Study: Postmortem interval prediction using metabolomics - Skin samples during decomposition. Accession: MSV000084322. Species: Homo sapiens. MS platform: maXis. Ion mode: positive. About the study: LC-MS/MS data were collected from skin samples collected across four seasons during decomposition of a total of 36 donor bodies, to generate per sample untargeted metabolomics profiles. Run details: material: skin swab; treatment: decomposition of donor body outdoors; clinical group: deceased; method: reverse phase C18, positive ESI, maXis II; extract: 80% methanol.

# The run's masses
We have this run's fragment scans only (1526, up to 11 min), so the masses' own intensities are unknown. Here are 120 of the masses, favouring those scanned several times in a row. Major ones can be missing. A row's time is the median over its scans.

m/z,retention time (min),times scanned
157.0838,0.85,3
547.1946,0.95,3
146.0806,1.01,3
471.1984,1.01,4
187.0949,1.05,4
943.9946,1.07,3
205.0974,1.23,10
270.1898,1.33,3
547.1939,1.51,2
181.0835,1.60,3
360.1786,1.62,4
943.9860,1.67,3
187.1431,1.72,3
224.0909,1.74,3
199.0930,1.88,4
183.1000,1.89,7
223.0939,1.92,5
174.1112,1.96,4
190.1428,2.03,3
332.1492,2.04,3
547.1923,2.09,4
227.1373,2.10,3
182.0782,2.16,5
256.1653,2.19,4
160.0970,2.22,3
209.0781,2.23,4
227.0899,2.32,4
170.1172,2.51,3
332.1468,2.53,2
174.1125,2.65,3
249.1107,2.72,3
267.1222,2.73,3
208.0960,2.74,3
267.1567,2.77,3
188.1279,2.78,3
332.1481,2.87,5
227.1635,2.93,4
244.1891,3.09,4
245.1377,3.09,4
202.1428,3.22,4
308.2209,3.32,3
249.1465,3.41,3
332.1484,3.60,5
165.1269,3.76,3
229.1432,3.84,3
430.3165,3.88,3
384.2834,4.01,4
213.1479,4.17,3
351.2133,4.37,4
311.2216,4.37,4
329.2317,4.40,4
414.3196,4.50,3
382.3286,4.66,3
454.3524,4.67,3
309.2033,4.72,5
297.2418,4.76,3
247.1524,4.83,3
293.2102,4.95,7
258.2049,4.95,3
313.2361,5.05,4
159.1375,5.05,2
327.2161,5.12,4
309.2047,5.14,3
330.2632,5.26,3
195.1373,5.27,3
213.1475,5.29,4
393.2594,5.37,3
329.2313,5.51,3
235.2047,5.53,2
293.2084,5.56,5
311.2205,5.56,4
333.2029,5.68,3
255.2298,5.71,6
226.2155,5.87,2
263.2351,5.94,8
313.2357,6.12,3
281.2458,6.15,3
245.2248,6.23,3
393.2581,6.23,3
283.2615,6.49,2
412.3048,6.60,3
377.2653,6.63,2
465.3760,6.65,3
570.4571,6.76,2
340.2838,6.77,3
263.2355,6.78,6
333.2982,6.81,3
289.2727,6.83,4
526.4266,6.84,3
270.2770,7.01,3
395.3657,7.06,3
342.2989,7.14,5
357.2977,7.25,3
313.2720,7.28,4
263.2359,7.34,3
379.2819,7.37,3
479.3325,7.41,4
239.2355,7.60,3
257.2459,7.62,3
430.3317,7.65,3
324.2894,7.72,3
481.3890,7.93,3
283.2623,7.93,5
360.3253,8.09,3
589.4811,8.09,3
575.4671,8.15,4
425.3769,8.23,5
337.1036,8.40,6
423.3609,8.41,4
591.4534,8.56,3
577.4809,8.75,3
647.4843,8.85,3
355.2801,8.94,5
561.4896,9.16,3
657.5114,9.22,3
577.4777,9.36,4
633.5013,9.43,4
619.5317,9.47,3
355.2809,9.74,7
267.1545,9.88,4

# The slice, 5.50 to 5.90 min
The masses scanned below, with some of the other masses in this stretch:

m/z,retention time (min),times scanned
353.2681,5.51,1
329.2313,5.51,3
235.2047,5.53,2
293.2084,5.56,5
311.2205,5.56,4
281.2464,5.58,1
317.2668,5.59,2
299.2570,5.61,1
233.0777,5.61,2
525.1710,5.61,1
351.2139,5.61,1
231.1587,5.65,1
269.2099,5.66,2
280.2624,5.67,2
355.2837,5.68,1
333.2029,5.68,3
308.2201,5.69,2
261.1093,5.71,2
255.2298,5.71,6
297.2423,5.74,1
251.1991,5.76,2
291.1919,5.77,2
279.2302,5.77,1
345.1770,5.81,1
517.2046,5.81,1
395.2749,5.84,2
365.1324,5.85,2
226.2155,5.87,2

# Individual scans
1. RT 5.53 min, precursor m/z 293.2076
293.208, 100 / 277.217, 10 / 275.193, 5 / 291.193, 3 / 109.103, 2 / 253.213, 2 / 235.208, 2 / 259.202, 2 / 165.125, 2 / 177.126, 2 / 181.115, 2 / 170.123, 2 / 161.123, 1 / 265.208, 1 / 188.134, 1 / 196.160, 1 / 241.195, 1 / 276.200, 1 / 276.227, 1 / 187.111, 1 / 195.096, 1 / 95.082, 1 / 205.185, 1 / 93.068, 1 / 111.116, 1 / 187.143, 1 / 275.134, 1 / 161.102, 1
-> Small ions: 111.116 C8H15+. No confident formula. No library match.

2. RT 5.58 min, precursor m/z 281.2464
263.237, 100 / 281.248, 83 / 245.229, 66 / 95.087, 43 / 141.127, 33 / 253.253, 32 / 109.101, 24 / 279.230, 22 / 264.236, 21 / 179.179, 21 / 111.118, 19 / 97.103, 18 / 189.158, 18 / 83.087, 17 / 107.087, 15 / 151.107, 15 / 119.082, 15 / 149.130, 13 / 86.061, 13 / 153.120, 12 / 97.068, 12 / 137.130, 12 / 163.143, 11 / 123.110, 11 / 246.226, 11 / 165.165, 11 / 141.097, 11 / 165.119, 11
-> Composition C18H33O2+; not identified further. Estimated probability 1.00. Class: Fatty Acyls.
Annotated peaks:
  83.087: C6H11+
  95.087: C7H11+
  107.087: C8H11+
  109.101: C8H13+
  111.118: C8H15+
  141.127: C9H17O+
  165.165: C12H21+
  179.179: C13H23+
  245.229: C18H29+ (loss of 2 H2O)
  253.253: C17H33O+ (loss of CO)
  263.237: C18H31O+ (loss of H2O)
  281.248: C18H33O2+ (precursor)

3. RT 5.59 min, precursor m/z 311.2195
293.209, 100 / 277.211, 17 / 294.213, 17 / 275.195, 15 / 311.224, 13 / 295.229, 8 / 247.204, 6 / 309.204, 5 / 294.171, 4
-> Ion C18H31O4+, likely [M+H]+ of C18H30O4; structure open. Estimated probability 0.81.
Annotated peaks:
  247.204: C17H27O+ (loss of CH2O2 + H2O)
  293.209: C18H29O3+ (loss of H2O)
  311.224: C18H31O4+ (precursor)

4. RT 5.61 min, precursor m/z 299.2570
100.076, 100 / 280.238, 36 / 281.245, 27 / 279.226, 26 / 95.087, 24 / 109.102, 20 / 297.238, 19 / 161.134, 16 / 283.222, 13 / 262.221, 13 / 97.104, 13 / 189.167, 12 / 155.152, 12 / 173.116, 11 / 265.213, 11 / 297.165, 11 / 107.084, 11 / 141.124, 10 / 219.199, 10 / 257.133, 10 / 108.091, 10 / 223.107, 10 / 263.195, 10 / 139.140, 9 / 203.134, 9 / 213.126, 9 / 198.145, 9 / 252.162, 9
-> Composition C18H35O3+; not identified further. This scan alone may not settle the call. Much of the strong signal is not assigned to this ion.

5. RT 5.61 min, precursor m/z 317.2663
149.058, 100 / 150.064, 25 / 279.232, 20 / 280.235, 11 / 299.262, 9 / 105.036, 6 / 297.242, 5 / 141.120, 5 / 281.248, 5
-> Composition C18H37O4+; not identified further. This scan alone may not settle the call.

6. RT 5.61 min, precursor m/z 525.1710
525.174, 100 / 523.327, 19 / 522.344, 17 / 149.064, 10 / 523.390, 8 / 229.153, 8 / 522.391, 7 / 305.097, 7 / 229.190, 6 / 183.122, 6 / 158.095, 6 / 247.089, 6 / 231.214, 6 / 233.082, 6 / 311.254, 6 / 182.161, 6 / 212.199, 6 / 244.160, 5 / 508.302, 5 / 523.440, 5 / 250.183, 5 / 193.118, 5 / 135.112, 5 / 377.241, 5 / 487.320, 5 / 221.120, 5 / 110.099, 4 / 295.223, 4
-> Composition C26H30NaO10+; not identified further. This ion alone may not settle the call.

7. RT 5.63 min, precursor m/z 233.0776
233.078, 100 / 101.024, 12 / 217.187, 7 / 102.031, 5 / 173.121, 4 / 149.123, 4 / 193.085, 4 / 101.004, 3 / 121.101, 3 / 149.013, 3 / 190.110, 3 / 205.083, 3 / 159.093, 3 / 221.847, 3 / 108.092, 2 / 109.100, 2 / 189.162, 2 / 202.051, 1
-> Ion formula probably C11H14NaO4+. This ion alone may not settle the call.

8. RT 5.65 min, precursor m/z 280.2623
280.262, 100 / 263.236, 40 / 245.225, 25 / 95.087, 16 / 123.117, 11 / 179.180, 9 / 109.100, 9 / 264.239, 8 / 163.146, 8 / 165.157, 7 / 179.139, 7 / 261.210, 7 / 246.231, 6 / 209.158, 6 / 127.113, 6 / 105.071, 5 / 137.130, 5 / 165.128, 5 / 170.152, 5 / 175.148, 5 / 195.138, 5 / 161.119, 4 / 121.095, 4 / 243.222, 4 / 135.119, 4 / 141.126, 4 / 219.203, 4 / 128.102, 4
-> Composition C18H34NO+; not identified further. Estimated probability 0.97.
Annotated peaks:
  95.087: C7H11+
  105.071: C8H9+
  109.100: C8H13+
  123.117: C9H15+
  127.113: C8H15O+
  135.119: C10H15+
  141.126: C9H17O+
  165.128: C11H17O+
  179.180: C13H23+
  245.225: C18H29+ (loss of H2O + NH3)
  263.236: C18H31O+ (loss of NH3)
  280.262: C18H34NO+ (precursor)

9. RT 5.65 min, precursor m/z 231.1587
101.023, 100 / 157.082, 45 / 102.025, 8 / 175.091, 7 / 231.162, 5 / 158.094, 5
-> [M+H]+ of C12H22O4; best candidate, uncertain: Dibutyl succinate, CCCCOC(=O)CCC(=O)OCCCC. This scan alone may not settle the call. Estimated probability 0.69.
Annotated peaks:
  101.023: C4H5O3+
Ranked candidates for C12H22O4 [M+H]+:
  Dibutyl succinate, CCCCOC(=O)CCC(=O)OCCCC (0.69)
  Diisobutyl succinate, CC(C)COC(=O)CCC(=O)OCC(C)C (0.04)
  other (0.27)

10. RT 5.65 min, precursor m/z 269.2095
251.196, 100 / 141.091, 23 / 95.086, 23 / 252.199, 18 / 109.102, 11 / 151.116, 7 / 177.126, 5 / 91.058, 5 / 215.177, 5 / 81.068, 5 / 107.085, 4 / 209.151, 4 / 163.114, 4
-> Ion formula probably C16H29O3+.

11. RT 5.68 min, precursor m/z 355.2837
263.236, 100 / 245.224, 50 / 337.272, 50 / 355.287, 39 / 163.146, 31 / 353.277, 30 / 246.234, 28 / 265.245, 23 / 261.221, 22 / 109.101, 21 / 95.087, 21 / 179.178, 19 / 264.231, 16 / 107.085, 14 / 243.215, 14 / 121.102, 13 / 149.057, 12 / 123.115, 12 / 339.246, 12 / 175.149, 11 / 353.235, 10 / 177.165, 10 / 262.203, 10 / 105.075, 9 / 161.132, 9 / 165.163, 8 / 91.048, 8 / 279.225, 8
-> Likely the lipid MG 18:2 (C21H38O4, [M+H]+). Estimated probability 0.90.
Annotated peaks:
  95.087: C7H11+
  107.085: C8H11+
  109.101: C8H13+
  121.102: C9H13+
  161.132: C12H17+
  165.163: C12H21+
  175.149: C13H19+
  177.165: C13H21+
  179.178: C13H23+
  245.224: C18H29+
  261.221: C18H29O+
  263.236: C18H31O+ (loss of C3H8O3)
  337.272: C21H37O3+ (loss of H2O)
  355.287: C21H39O4+ (precursor)

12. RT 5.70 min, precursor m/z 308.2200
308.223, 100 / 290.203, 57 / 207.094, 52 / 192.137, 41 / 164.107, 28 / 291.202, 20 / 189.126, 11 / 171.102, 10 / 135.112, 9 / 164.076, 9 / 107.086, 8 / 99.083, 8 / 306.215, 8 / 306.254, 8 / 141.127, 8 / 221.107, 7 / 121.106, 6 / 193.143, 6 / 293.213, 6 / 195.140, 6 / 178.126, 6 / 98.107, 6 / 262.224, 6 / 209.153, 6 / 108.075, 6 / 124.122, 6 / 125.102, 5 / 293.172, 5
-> Ion formula probably C18H30NO3+. This scan alone may not settle the call.

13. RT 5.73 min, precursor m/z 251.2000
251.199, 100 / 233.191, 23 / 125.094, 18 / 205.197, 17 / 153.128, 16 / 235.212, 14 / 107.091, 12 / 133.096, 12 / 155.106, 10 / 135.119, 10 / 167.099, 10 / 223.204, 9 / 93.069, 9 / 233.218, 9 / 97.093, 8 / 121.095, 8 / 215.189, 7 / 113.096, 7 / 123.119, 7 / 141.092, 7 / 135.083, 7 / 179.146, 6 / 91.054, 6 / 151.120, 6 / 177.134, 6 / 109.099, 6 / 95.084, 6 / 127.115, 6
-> Ion formula probably C16H27O2+.

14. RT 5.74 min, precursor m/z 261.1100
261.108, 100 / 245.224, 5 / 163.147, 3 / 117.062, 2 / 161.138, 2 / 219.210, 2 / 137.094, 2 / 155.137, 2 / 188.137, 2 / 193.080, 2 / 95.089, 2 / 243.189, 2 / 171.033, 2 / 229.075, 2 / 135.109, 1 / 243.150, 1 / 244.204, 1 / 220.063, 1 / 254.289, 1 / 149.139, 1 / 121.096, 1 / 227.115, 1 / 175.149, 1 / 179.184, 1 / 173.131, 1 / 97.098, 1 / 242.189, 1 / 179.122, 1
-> Composition C13H18NaO4+; not identified further. This ion alone may not settle the call.

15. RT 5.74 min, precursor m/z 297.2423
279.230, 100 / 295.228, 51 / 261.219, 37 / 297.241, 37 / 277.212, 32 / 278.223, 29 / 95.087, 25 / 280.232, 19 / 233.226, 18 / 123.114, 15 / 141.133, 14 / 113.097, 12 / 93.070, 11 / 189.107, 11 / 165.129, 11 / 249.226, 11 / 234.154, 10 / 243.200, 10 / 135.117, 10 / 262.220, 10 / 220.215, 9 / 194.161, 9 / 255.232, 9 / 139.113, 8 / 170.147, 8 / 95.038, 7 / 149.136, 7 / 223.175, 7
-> Composition C18H33O3+; not identified further. Estimated probability 0.97.
Annotated peaks:
  93.070: C7H9+
  95.087: C7H11+
  113.097: C7H13O+
  135.117: C10H15+
  139.113: C9H15O+
  165.129: C11H17O+
  233.226: C17H29+ (loss of CH2O2 + H2O)
  255.232: C16H31O2+ (loss of C2H2O)
  261.219: C18H29O+ (loss of 2 H2O)
  279.230: C18H31O2+ (loss of H2O)
  297.241: C18H33O3+ (precursor)

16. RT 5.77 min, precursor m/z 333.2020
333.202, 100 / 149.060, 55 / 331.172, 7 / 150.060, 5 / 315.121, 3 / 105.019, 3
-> Ion formula probably C20H29O4+. This scan alone may not settle the call. Estimated probability 0.74.
Annotated peaks:
  105.019: C3H5O4+
  149.060: C9H9O2+
  333.202: C20H29O4+ (precursor)

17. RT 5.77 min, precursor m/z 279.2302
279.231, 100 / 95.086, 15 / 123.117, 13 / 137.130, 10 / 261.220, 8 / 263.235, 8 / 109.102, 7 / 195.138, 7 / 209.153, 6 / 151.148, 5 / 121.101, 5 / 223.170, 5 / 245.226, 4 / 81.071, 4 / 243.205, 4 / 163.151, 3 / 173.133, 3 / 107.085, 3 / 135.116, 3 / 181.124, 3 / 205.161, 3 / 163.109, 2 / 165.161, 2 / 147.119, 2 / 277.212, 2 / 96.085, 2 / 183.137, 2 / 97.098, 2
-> Composition C18H31O2+; not identified further. Estimated probability 1.00.
Annotated peaks:
  81.071: C6H9+
  95.086: C7H11+
  107.085: C8H11+
  109.102: C8H13+
  121.101: C9H13+
  123.117: C9H15+
  135.116: C10H15+
  151.148: C11H19+
  181.124: C11H17O2+ (loss of C7H14)
  183.137: C11H19O2+ (loss of C7H12)
  195.138: C12H19O2+ (loss of C6H12)
  205.161: C14H21O+ (loss of C4H10O)
  209.153: C13H21O2+ (loss of C5H10)
  223.170: C14H23O2+ (loss of C4H8)
  261.220: C18H29O+ (loss of H2O)
  279.231: C18H31O2+ (precursor)

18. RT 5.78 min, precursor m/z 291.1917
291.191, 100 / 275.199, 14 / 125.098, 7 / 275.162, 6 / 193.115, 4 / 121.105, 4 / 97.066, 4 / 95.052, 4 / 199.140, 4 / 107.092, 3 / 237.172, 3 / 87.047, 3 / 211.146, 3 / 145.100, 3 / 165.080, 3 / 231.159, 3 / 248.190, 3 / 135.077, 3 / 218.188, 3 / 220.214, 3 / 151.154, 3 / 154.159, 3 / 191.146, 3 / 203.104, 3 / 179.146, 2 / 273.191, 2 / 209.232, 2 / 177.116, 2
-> Small ions: 154.159 C10H20N+, 125.098 C8H13O+. No confident formula. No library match.

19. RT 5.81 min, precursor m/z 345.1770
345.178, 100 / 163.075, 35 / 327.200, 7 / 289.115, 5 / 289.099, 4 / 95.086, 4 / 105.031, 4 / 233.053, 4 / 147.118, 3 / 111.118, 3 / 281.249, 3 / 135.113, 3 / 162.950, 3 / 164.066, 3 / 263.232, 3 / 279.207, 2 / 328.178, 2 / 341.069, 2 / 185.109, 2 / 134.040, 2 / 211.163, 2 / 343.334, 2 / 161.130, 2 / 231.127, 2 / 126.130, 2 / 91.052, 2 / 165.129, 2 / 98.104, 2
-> Ion C19H25N2O4+, likely [M+H]+ of C19H24N2O4; structure open. This scan alone may not settle the call. Estimated probability 0.71.
Annotated peaks:
  91.052: C2H7N2O2+
  95.086: C7H11+
  105.031: C2H5N2O3+
  111.118: C8H15+
  126.130: C8H16N+
  135.113: C5H15N2O2+
  147.118: C11H15+
  161.130: C7H17N2O2+
  163.075: C10H11O2+
  185.109: C12H13N2+
  289.115: C15H17N2O4+ (loss of C4H8)
  345.178: C19H25N2O4+ (precursor)

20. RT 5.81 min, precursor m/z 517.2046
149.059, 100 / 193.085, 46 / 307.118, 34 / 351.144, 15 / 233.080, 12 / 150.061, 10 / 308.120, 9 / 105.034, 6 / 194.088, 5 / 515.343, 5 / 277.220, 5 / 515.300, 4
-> Ion formula probably C27H33O10+. Estimated probability 0.88. Class: Benzene and substituted derivatives. This scan alone may not settle the call.
Annotated peaks:
  105.034: C7H5O+
  149.059: C9H9O2+
  193.085: C11H13O3+
  233.080: C13H13O4+
  307.118: C16H19O6+
  351.144: C18H23O7+
Ranked candidates for C27H32O10 [M+H]+:
  O=C(CCCC(=O)OCCOCCOC(=O)c1ccccc1)OCCOCCOC(=O)c1ccccc1 (in silico) (0.12)
  CC(C)(C(=O)OCCOCCOC(=O)c1ccccc1)C(=O)OCCOCCOC(=O)c1ccccc1 (in silico) (0.03)
  other (0.85)

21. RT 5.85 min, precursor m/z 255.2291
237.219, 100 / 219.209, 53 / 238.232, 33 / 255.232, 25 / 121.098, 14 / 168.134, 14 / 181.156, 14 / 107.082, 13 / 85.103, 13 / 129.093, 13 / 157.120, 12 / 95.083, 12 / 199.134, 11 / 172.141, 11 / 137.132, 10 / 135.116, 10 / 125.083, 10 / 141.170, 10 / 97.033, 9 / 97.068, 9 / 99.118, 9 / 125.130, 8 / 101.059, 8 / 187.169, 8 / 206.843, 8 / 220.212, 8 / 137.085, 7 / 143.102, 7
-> Ion formula probably C16H31O2+. Estimated probability 0.66.
Annotated peaks:
  85.103: C6H13+
  99.118: C7H15+
  101.059: C5H9O2+
  129.093: C7H13O2+
  135.116: C10H15+
  137.132: C10H17+
  187.169: C11H23O2+ (loss of C5H8)
  219.209: C16H27+ (loss of 2 H2O)
  237.219: C16H29O+ (loss of H2O)
  255.232: C16H31O2+ (precursor)

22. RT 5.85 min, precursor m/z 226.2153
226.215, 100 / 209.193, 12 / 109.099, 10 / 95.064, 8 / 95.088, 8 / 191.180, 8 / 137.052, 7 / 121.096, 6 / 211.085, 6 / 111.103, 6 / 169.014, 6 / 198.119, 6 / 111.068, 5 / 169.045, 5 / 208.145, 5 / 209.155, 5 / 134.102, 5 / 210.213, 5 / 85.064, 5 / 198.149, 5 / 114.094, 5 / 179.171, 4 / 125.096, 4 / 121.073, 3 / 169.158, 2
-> Composition C14H28NO+; not identified further. This scan alone may not settle the call.

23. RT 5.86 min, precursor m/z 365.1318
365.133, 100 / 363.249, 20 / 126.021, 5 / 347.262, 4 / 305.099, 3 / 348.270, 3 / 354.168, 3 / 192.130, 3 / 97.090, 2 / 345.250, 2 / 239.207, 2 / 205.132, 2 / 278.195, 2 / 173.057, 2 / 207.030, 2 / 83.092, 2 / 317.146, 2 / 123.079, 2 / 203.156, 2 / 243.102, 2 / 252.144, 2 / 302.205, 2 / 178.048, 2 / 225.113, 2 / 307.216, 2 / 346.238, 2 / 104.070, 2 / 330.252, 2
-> Ion formula probably C20H22NaO5+. This ion alone may not settle the call.

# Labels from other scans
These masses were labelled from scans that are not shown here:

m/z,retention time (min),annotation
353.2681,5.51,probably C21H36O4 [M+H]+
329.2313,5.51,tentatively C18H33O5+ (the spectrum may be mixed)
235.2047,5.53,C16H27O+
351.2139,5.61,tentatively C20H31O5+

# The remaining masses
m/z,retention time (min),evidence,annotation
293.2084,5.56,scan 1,unknown
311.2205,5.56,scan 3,probably C18H30O4 [M+H]+
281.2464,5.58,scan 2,C18H33O2+
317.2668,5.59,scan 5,probably C18H37O4+
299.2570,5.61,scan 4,probably C18H35O3+ (the spectrum may be mixed)
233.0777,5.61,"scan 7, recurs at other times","tentatively C11H14NaO4+ (perhaps background, or a peak's tail)"
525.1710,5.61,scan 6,probably C26H30NaO10+
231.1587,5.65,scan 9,"tentatively Dibutyl succinate, C12H22O4 [M+H]+, usually a lab contaminant"
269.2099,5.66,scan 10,tentatively C16H29O3+
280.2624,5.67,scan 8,C18H34NO+
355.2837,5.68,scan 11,"likely MG 18:2, C21H38O4 [M+H]+"
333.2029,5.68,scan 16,tentatively C20H29O4+
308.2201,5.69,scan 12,tentatively C18H30NO3+
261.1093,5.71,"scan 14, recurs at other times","probably C13H18NaO4+ (perhaps background, or a peak's tail)"
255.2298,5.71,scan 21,tentatively C16H31O2+
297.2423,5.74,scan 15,C18H33O3+
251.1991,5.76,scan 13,tentatively C16H27O2+
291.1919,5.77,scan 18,unknown
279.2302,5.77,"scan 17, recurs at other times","C18H31O2+ (perhaps background, or a peak's tail)"
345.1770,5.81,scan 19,probably C19H24N2O4 [M+H]+
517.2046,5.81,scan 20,tentatively C27H33O10+
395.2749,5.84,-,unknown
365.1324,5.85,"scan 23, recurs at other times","tentatively C20H22NaO5+ (perhaps background, or a peak's tail)"
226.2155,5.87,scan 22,probably C14H28NO+